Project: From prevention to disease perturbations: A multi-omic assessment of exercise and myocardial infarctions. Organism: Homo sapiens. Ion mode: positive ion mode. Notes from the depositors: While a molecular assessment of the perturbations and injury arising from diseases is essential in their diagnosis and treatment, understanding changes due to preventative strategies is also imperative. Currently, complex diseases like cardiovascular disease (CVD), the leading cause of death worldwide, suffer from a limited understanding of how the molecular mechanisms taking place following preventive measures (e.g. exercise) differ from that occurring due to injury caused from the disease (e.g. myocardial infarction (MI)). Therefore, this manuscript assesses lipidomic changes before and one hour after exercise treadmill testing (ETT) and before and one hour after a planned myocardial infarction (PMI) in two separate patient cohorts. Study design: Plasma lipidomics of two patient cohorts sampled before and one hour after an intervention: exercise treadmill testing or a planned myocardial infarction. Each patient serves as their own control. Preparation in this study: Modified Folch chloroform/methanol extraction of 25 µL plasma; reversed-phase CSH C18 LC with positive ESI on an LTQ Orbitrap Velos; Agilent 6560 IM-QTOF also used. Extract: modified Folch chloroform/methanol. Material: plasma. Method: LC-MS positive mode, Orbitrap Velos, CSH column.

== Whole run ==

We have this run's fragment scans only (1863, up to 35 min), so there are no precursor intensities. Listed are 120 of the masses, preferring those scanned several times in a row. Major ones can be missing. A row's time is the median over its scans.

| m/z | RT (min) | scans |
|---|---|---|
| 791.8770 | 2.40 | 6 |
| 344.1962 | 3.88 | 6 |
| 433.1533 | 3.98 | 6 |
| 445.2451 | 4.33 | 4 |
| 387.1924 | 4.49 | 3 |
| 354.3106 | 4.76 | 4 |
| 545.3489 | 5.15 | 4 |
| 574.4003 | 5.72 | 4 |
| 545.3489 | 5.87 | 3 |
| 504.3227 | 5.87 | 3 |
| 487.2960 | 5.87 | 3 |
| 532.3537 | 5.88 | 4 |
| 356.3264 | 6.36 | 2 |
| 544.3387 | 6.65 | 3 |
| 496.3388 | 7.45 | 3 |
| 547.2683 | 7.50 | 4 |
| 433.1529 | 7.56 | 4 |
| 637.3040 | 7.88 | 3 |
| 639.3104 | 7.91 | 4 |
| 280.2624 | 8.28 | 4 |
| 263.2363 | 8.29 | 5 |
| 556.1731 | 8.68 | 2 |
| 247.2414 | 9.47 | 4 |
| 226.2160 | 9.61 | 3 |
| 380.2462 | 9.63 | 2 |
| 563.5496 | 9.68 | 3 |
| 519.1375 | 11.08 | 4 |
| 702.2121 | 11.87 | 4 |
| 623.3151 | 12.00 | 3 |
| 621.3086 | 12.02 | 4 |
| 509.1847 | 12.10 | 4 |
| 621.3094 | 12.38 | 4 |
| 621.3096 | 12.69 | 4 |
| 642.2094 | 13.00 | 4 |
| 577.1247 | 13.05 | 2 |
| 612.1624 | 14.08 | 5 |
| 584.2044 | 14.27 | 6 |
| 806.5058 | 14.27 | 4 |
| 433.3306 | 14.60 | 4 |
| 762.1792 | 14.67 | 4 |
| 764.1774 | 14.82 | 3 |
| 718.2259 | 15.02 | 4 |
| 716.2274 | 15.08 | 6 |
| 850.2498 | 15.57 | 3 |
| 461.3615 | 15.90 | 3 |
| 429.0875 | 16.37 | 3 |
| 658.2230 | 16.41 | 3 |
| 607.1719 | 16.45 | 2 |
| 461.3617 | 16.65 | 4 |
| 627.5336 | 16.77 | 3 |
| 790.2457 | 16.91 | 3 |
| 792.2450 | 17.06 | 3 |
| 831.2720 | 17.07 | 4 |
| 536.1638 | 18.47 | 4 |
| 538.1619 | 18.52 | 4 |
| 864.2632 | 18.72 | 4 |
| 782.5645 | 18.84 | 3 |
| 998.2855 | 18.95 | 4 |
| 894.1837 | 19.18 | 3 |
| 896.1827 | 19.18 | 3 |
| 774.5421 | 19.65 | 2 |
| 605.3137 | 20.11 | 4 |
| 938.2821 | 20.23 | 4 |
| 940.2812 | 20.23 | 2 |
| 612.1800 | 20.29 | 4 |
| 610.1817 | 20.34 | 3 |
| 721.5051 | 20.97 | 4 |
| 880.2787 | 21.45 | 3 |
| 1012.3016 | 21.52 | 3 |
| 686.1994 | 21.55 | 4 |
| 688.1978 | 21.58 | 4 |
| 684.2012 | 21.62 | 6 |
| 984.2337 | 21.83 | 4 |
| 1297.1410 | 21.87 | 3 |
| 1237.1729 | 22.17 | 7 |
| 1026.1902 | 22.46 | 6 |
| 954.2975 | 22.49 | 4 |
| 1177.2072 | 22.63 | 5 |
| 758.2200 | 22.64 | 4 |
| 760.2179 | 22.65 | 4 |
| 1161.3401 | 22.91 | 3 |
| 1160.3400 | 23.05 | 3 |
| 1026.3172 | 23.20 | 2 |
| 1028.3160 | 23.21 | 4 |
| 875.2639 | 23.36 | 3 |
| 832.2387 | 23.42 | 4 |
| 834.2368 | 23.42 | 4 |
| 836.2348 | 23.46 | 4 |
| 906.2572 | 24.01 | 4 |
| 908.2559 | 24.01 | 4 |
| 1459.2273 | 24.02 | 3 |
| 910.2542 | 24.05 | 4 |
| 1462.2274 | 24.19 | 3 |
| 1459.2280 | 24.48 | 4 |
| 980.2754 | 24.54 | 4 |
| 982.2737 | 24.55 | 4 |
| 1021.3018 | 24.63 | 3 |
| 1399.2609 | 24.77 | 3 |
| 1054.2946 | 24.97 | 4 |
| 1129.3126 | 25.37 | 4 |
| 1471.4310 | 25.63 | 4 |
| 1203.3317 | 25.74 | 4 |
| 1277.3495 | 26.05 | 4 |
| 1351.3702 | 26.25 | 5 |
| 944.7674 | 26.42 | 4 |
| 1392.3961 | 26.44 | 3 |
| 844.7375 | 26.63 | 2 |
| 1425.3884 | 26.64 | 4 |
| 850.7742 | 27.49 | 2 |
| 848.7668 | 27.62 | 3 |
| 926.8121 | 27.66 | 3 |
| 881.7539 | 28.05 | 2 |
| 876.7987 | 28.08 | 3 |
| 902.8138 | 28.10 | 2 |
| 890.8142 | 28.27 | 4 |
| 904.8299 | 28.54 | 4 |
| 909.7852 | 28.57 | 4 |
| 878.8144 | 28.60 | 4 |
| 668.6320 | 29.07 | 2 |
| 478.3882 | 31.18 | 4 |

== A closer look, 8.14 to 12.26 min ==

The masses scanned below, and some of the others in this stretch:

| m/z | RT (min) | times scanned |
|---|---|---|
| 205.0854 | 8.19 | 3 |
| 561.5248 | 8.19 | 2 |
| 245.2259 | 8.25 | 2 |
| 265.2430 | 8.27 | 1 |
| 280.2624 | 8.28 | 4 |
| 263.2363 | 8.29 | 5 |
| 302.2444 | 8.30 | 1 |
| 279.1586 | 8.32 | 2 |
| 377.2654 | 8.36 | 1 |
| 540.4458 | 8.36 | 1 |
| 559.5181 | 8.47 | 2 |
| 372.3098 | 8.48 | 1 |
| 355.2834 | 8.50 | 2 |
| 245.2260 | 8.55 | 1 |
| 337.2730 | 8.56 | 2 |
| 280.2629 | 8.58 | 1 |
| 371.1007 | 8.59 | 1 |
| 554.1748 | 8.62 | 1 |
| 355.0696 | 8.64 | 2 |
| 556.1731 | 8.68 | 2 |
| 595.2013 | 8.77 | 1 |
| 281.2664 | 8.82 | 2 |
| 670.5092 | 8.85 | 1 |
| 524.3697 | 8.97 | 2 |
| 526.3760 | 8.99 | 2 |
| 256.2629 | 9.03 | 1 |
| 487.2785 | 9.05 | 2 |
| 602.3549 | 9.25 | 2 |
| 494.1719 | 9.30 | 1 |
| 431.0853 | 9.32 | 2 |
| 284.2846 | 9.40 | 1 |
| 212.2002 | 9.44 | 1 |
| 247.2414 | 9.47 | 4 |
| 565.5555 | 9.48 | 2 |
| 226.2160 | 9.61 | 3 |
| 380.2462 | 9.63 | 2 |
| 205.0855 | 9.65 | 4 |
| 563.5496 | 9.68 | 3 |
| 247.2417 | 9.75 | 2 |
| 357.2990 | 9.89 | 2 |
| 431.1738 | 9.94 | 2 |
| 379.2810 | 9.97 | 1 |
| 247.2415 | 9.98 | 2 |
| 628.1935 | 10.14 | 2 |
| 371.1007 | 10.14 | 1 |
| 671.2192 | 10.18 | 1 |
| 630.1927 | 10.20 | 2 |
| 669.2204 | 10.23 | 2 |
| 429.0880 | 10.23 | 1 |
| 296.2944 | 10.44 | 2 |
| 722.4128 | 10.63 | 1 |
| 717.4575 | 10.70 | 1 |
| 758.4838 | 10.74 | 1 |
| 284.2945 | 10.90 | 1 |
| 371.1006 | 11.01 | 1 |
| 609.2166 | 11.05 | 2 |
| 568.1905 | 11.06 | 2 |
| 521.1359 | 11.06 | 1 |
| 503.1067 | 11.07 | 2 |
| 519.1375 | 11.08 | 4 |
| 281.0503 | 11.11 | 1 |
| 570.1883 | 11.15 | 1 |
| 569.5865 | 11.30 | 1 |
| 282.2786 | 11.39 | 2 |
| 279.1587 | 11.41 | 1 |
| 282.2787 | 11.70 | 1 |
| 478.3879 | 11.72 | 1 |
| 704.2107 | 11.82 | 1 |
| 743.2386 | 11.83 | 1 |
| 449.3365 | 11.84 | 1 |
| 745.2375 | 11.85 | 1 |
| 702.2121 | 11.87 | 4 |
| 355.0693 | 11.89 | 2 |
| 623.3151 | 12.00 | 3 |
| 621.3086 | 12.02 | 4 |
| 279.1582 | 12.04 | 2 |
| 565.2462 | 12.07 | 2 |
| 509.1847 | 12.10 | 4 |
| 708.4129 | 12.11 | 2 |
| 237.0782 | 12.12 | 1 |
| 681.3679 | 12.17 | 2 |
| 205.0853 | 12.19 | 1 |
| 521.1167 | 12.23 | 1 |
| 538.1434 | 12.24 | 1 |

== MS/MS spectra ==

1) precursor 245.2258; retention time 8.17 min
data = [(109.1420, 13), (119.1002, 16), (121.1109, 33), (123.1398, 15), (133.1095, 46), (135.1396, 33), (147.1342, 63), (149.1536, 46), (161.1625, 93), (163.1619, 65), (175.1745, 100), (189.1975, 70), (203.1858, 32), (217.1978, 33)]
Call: Ion formula probably C18H29+. May be an in-source fragment. Some main peaks are unassigned, so the spectrum may be mixed.

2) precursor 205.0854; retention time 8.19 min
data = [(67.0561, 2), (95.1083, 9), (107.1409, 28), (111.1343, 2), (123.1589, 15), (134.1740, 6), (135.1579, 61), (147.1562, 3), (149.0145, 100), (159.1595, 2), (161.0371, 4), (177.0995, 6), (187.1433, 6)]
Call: The ion is C12H13O3+. A better scan would help confirm this. Some main peaks are unassigned, so the spectrum may be mixed.

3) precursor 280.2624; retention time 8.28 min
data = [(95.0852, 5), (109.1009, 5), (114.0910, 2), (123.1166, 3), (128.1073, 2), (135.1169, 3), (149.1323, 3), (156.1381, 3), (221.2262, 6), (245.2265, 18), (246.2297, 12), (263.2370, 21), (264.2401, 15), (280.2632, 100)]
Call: Likely the lipid FA 18:2 amide (C18H33NO, [M+H]+).
Fragment ions: 95.0852 C7H11+ | 109.1009 C8H13+ | 114.0910 C6H12NO+ | 123.1166 C9H15+ | 128.1073 C7H14NO+ | 135.1169 C10H15+ | 149.1323 C11H17+ | 156.1381 C9H18NO+ | 221.2262 C16H29+ (loss of C2H5NO) | 245.2265 C18H29+ (loss of H2O + NH3) | 263.2370 C18H31O+ (loss of NH3) | 280.2632 C18H34NO+ precursor

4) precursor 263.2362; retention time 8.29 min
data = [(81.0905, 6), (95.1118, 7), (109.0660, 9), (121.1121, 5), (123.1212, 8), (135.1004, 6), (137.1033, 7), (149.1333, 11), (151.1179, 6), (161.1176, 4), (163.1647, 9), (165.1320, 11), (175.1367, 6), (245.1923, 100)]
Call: Appears at about the same time as scan 3, and the two masses fit one molecule, C18H33NO, as [M+H]+ there and [M+H-NH3]+ here. The ion is then C18H31O+.

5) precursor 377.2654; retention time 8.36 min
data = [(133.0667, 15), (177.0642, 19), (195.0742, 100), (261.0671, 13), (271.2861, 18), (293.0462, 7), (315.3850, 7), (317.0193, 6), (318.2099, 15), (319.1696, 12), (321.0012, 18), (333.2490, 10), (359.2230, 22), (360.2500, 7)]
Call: The ion is C21H38NaO4+. Another ion of the same compound would help confirm this.

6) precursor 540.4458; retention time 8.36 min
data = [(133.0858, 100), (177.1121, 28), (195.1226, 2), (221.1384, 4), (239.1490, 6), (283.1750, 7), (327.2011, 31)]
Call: [M+NH4]+ of C28H58O8; a weak lead is CCCCCCCCCCCCCCOCCOCCOCCOCCOCCOCCOCCO or something close to it. Likely class: Organooxygen compounds.
Fragment ions: 239.1490 C10H23O6+ | 283.1750 C12H27O7+ | 327.2011 C14H31O8+

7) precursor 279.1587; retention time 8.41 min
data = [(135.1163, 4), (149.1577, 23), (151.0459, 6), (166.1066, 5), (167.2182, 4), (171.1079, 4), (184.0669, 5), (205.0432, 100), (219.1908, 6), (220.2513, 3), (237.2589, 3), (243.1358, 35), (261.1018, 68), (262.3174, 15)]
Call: The ion is C16H23O4+. A better scan would help confirm this. Some main peaks are unassigned, so the spectrum may be mixed.

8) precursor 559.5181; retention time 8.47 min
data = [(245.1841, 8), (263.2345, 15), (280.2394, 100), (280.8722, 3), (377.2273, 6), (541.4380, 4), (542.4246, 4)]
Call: A weak lead: FA 18:2 amide, C18H33NO, [2M+H]+. Another ion of the same compound would help confirm this.

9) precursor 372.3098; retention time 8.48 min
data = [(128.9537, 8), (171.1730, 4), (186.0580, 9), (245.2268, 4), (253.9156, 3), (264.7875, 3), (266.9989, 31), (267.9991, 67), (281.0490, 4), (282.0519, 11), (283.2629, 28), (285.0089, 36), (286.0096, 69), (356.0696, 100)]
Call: Ion formula probably C21H42NO4+. A better scan would help confirm this. Some main peaks are unassigned, so the spectrum may be mixed.

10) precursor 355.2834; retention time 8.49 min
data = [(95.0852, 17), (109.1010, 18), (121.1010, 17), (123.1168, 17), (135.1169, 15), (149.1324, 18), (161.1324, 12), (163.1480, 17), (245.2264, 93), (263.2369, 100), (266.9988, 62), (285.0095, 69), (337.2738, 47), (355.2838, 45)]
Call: Likely the lipid MG 18:2 (C21H38O4, [M+H]+).
Fragment ions: 95.0852 C7H11+ | 109.1010 C8H13+ | 121.1010 C9H13+ | 123.1168 C9H15+ | 135.1169 C10H15+ | 149.1324 C11H17+ | 161.1324 C12H17+ | 163.1480 C12H19+ | 245.2264 C18H29+ | 263.2369 C18H31O+ (loss of C3H8O3) | 337.2738 C21H37O3+ (loss of H2O) | 355.2838 C21H39O4+ precursor

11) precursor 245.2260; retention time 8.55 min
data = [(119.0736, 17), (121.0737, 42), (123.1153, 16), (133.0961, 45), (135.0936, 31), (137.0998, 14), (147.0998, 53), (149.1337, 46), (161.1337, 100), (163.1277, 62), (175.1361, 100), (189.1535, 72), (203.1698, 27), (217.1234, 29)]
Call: The ion is C18H29+. May be an in-source fragment. Some main peaks are unassigned, so the spectrum may be mixed.

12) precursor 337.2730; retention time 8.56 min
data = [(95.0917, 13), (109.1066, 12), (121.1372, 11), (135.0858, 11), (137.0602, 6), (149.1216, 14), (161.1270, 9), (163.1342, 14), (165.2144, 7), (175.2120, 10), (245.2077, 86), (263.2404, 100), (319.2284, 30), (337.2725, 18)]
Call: Ion formula probably C21H37O3+. Some main peaks are unassigned, so the spectrum may be mixed.

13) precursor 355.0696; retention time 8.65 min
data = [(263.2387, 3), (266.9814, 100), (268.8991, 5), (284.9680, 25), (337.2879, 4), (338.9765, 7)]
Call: Likely inorganic or metal-containing ion.

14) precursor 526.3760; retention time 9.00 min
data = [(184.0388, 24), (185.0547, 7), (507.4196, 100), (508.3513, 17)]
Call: The ion is C26H55NO7P+. The selected precursor is its M+2 isotope peak.

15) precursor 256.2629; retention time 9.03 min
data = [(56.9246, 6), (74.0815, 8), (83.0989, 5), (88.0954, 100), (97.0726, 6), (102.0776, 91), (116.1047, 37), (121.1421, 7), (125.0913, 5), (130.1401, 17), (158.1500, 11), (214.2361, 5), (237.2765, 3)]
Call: Ion formula probably C16H34NO+. A better scan would help confirm this.

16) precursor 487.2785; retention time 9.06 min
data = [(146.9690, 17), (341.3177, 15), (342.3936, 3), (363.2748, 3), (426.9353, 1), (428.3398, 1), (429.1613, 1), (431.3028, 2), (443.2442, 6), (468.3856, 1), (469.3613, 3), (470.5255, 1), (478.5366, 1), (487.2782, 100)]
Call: Ion formula probably C23H45NaO7P+. A better scan would help confirm this.

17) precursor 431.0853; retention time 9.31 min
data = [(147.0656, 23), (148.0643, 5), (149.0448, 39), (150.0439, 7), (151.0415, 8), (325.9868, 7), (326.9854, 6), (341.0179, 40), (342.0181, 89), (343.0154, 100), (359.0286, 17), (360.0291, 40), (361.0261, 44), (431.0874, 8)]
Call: Likely metal adduct ion.

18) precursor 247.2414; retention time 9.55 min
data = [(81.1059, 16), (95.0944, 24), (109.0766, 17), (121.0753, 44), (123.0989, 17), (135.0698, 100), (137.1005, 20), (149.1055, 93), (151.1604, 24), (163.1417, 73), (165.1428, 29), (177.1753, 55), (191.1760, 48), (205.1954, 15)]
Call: The ion is C18H31+. A better scan would help confirm this. Some main peaks are unassigned, so the spectrum may be mixed.

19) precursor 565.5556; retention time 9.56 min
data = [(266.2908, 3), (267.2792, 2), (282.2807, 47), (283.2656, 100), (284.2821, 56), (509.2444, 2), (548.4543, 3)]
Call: Ion formula probably C36H71N2O2+. The selected precursor is its M+2 isotope peak.

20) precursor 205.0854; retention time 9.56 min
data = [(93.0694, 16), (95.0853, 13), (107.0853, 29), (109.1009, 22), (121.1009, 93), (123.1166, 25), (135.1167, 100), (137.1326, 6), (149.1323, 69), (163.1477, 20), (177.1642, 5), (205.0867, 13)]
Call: The ion is C12H13O3+.

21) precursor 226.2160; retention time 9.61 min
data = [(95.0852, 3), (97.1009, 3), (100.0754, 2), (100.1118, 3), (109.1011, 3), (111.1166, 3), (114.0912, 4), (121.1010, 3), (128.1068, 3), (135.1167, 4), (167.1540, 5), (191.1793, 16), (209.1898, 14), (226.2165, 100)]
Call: A weak lead: FA 14:1 amide, C14H27NO, [M+H]+.
Fragment ions: 95.0852 C7H11+ | 97.1009 C7H13+ | 100.0754 C5H10NO+ | 100.1118 C6H14N+ | 109.1011 C8H13+ | 111.1166 C8H15+ | 114.0912 C6H12NO+ | 121.1010 C9H13+ | 128.1068 C7H14NO+ (loss of C7H14) | 191.1793 C14H23+ (loss of H2O + NH3) | 209.1898 C14H25O+ (loss of NH3) | 226.2165 C14H28NO+ precursor

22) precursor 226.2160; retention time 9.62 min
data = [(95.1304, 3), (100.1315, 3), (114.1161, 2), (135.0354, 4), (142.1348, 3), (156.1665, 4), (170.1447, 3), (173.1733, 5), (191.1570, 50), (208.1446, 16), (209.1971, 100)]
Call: The ion is C14H28NO+. A better scan would help confirm this. Some main peaks are unassigned, so the spectrum may be mixed.

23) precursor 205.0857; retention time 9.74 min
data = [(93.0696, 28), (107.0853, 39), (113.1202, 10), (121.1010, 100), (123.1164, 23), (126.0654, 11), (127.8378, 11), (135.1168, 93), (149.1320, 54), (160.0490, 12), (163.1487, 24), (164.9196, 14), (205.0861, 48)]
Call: Ion formula probably C12H13O3+. A better scan would help confirm this.

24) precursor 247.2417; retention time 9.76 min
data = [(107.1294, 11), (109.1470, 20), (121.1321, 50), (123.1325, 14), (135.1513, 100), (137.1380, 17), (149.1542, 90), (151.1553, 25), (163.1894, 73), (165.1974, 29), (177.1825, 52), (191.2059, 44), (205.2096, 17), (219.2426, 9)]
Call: The ion is C18H31+. A better scan would help confirm this. Some main peaks are unassigned, so the spectrum may be mixed.

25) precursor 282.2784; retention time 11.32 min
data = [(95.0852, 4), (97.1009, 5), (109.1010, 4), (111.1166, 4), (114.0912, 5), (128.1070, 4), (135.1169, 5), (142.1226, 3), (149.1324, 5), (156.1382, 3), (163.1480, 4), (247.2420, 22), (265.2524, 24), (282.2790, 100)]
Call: A weak lead: FA 18:1 amide, C18H35NO, [M+H]+.
Fragment ions: 95.0852 C7H11+ | 97.1009 C7H13+ | 109.1010 C8H13+ | 111.1166 C8H15+ | 114.0912 C6H12NO+ | 128.1070 C7H14NO+ | 135.1169 C10H15+ | 142.1226 C8H16NO+ | 149.1324 C11H17+ | 156.1382 C9H18NO+ | 247.2420 C18H31+ (loss of H2O + NH3) | 265.2524 C18H33O+ (loss of NH3) | 282.2790 C18H36NO+ precursor

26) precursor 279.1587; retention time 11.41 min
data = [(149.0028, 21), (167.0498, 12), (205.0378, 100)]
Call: The ion is C16H23O4+. A better scan would help confirm this. Some main peaks are unassigned, so the spectrum may be mixed.

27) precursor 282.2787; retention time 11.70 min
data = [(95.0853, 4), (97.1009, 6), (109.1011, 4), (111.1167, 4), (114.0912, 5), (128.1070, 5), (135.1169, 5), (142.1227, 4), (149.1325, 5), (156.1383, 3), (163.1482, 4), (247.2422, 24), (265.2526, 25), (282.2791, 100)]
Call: A weak lead: FA 18:1 amide, C18H35NO, [M+H]+.
Fragment ions: 95.0853 C7H11+ | 97.1009 C7H13+ | 109.1011 C8H13+ | 111.1167 C8H15+ | 114.0912 C6H12NO+ | 128.1070 C7H14NO+ | 135.1169 C10H15+ | 142.1227 C8H16NO+ | 149.1325 C11H17+ | 156.1383 C9H18NO+ | 247.2422 C18H31+ (loss of H2O + NH3) | 265.2526 C18H33O+ (loss of NH3) | 282.2791 C18H36NO+ precursor

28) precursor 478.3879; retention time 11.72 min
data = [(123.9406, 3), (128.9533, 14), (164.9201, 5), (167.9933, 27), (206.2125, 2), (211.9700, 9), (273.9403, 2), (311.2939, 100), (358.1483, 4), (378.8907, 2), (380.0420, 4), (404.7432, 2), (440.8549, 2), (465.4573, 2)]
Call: Ion formula probably C29H52NO4+. A better scan would help confirm this.
Fragment ions: 311.2939 C20H39O2+

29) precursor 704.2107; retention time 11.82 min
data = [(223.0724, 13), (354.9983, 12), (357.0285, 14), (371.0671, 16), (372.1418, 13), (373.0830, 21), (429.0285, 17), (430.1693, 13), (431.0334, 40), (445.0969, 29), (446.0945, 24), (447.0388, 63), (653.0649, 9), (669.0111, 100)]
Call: Likely siloxane background ion. A better scan would help confirm this.

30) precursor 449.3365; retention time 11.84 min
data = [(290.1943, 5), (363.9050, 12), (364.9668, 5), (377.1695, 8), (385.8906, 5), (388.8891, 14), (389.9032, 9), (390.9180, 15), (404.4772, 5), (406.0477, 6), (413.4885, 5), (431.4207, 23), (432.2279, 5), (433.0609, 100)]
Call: Ion formula probably C26H45N2O4+. A better scan would help confirm this. Some main peaks are unassigned, so the spectrum may be mixed.

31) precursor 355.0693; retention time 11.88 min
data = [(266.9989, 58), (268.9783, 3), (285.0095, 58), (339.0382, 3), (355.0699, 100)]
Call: Likely siloxane background ion.

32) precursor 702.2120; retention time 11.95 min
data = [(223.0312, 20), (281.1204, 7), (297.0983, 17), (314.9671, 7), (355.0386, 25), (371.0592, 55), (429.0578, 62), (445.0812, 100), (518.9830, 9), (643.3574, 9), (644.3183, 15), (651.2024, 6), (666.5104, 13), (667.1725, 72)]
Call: Likely siloxane background ion. A better scan would help confirm this.

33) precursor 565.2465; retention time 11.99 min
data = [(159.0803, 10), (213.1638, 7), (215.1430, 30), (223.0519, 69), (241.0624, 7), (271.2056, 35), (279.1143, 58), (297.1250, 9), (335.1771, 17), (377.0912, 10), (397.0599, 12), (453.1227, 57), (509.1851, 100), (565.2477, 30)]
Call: Ion formula probably C29H43O7P2+.
Fragment ions: 159.0803 C11H11O+ | 213.1638 C16H21+ | 215.1430 C15H19O+ | 223.0519 C11H12O3P+ | 241.0624 C11H14O4P+ | 271.2056 C19H27O+ | 279.1143 C15H20O3P+ | 297.1250 C15H22O4P+ | 335.1771 C19H28O3P+ | 377.0912 C15H23O7P2+ | 397.0599 C17H19O7P2+ | 453.1227 C21H27O7P2+ | 509.1851 C25H35O7P2+ (loss of C4H8) | 565.2477 C29H43O7P2+ precursor

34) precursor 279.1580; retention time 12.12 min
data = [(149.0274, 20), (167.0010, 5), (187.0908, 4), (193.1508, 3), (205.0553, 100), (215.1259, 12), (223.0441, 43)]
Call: The ion is C16H23O4+. A better scan would help confirm this. Some main peaks are unassigned, so the spectrum may be mixed.

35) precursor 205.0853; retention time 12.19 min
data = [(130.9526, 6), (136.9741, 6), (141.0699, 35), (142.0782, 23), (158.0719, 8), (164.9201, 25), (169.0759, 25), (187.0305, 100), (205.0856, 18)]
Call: Neutral losses: CH2O2 + H2O to 141.0699. By mass alone: 141.0699 C11H9+.

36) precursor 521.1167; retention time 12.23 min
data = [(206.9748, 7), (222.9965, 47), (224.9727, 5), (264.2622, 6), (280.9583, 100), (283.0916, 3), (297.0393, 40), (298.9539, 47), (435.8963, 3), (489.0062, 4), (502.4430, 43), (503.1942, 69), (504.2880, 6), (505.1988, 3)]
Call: Likely siloxane background ion. A better scan would help confirm this.

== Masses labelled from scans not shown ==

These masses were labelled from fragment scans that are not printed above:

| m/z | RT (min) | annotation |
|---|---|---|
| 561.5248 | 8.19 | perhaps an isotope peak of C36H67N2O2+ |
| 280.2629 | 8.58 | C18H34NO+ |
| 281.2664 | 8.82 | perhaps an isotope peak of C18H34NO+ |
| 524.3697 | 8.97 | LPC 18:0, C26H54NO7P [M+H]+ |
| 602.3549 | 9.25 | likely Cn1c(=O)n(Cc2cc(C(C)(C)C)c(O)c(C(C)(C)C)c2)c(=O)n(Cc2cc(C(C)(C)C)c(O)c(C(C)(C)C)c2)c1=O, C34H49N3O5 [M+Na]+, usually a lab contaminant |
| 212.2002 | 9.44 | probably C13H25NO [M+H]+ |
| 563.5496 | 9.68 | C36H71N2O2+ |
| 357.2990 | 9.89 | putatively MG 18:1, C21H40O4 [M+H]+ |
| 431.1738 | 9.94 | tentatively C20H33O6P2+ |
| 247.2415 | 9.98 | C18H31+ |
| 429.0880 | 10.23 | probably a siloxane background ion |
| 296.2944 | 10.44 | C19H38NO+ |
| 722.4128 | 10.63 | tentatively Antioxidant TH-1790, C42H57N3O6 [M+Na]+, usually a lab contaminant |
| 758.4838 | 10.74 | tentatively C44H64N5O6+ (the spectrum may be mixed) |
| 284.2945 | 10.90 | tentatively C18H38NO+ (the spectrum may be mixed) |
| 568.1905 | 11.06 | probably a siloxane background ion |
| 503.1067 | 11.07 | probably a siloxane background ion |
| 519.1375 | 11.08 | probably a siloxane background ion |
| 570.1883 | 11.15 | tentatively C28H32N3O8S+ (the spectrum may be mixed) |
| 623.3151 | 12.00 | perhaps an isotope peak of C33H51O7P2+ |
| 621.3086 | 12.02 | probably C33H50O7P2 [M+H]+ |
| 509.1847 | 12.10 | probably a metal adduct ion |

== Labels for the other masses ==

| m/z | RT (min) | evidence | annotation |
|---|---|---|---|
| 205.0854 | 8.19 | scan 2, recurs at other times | probably C12H13O3+ (the spectrum may be mixed) (perhaps background, or a peak's tail) |
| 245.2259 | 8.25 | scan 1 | tentatively C18H29+ (the spectrum may be mixed) |
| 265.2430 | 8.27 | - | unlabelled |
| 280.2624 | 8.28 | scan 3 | likely FA 18:2 amide, C18H33NO [M+H]+ |
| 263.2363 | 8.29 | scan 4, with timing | probably [M+H-NH3]+ of the molecule that gives 280.2624 (likely FA 18:2 amide) |
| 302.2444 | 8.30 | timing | probably [M+Na]+ of the molecule that gives 280.2624 (likely FA 18:2 amide) |
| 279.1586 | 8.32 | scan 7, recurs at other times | probably C16H23O4+ (the spectrum may be mixed) (perhaps background, or a peak's tail) |
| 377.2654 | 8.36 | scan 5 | probably C21H38NaO4+ |
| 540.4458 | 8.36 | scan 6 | tentatively CCCCCCCCCCCCCCOCCOCCOCCOCCOCCOCCOCCO or an isomer, C28H58O8 [M+NH4]+, usually a lab contaminant |
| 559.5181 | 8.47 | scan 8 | tentatively FA 18:2 amide, C18H33NO [2M+H]+ |
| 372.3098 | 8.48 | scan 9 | tentatively C21H42NO4+ (the spectrum may be mixed) |
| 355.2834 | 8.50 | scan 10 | likely MG 18:2, C21H38O4 [M+H]+ |
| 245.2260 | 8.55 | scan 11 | probably C18H29+ (the spectrum may be mixed) |
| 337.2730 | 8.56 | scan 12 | tentatively C21H37O3+ (the spectrum may be mixed) |
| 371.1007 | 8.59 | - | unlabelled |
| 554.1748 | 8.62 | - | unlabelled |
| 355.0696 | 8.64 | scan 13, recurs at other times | probably an inorganic or metal-containing ion (perhaps background, or a peak's tail) |
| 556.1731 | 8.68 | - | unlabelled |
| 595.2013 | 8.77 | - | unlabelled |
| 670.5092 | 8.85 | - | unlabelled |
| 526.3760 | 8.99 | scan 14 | perhaps an isotope peak of C26H55NO7P+ |
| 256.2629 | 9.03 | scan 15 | tentatively C16H34NO+ |
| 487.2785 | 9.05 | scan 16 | tentatively C23H45NaO7P+ |
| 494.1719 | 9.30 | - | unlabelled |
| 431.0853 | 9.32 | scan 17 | probably a metal adduct ion |
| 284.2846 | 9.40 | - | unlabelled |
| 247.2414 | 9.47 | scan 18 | probably C18H31+ (the spectrum may be mixed) |
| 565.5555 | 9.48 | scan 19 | perhaps an isotope peak of C36H71N2O2+ |
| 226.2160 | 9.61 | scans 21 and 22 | tentatively FA 14:1 amide, C14H27NO [M+H]+ |
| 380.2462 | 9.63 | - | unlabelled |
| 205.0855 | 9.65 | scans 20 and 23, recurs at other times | probably C12H13O3+ (perhaps background, or a peak's tail) |
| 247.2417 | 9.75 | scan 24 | probably C18H31+ (the spectrum may be mixed) |
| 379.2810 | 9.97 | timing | probably [M+Na]+ of the molecule that gives 357.2990 (putatively MG 18:1) |
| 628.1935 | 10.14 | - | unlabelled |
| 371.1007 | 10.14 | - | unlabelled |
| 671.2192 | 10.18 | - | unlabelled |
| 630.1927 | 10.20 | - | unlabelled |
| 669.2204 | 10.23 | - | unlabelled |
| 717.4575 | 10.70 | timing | probably [M+NH4]+ of the molecule that gives 722.4128 (tentatively Antioxidant TH-1790), usually a lab contaminant |
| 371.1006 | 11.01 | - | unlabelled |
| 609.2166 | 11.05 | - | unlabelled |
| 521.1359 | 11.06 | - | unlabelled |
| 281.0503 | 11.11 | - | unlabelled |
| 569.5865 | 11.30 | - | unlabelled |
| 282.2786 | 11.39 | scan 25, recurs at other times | tentatively FA 18:1 amide, C18H35NO [M+H]+, usually a lab contaminant (perhaps background, or a peak's tail) |
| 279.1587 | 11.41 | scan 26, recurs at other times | probably C16H23O4+ (the spectrum may be mixed) (perhaps background, or a peak's tail) |
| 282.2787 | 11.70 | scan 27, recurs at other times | tentatively FA 18:1 amide, C18H35NO [M+H]+, usually a lab contaminant (perhaps background, or a peak's tail) |
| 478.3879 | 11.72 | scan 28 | tentatively C29H52NO4+ |
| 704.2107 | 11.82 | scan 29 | probably a siloxane background ion |
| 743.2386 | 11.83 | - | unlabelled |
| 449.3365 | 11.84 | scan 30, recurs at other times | tentatively C26H45N2O4+ (the spectrum may be mixed) (perhaps background, or a peak's tail) |
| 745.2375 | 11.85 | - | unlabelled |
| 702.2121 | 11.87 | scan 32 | probably a siloxane background ion |
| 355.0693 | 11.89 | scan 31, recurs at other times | probably a siloxane background ion (perhaps background, or a peak's tail) |
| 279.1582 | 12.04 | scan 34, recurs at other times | probably C16H23O4+ (the spectrum may be mixed) (perhaps background, or a peak's tail) |
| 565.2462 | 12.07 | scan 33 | tentatively C29H43O7P2+ |
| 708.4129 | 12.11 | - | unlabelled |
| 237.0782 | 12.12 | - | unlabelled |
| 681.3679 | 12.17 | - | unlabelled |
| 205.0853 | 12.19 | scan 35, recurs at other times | unlabelled (perhaps background, or a peak's tail) |
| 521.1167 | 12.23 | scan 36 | probably a siloxane background ion |
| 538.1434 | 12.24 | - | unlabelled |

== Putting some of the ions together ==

- At 8.28 min, 3 masses probably come from one molecule, likely FA 18:2 amide (C18H33NO): 280.2624 [M+H]+, 302.2444 [M+Na]+ and 263.2363 [M+H-NH3]+.
- At 9.89 min, 2 masses probably come from one molecule, putatively MG 18:1 (C21H40O4): 357.2990 [M+H]+ and 379.2810 [M+Na]+.
- At 10.63 min, 2 masses probably come from one molecule, tentatively Antioxidant TH-1790 (C42H57N3O6), usually a lab contaminant: 722.4128 [M+Na]+ and 717.4575 [M+NH4]+.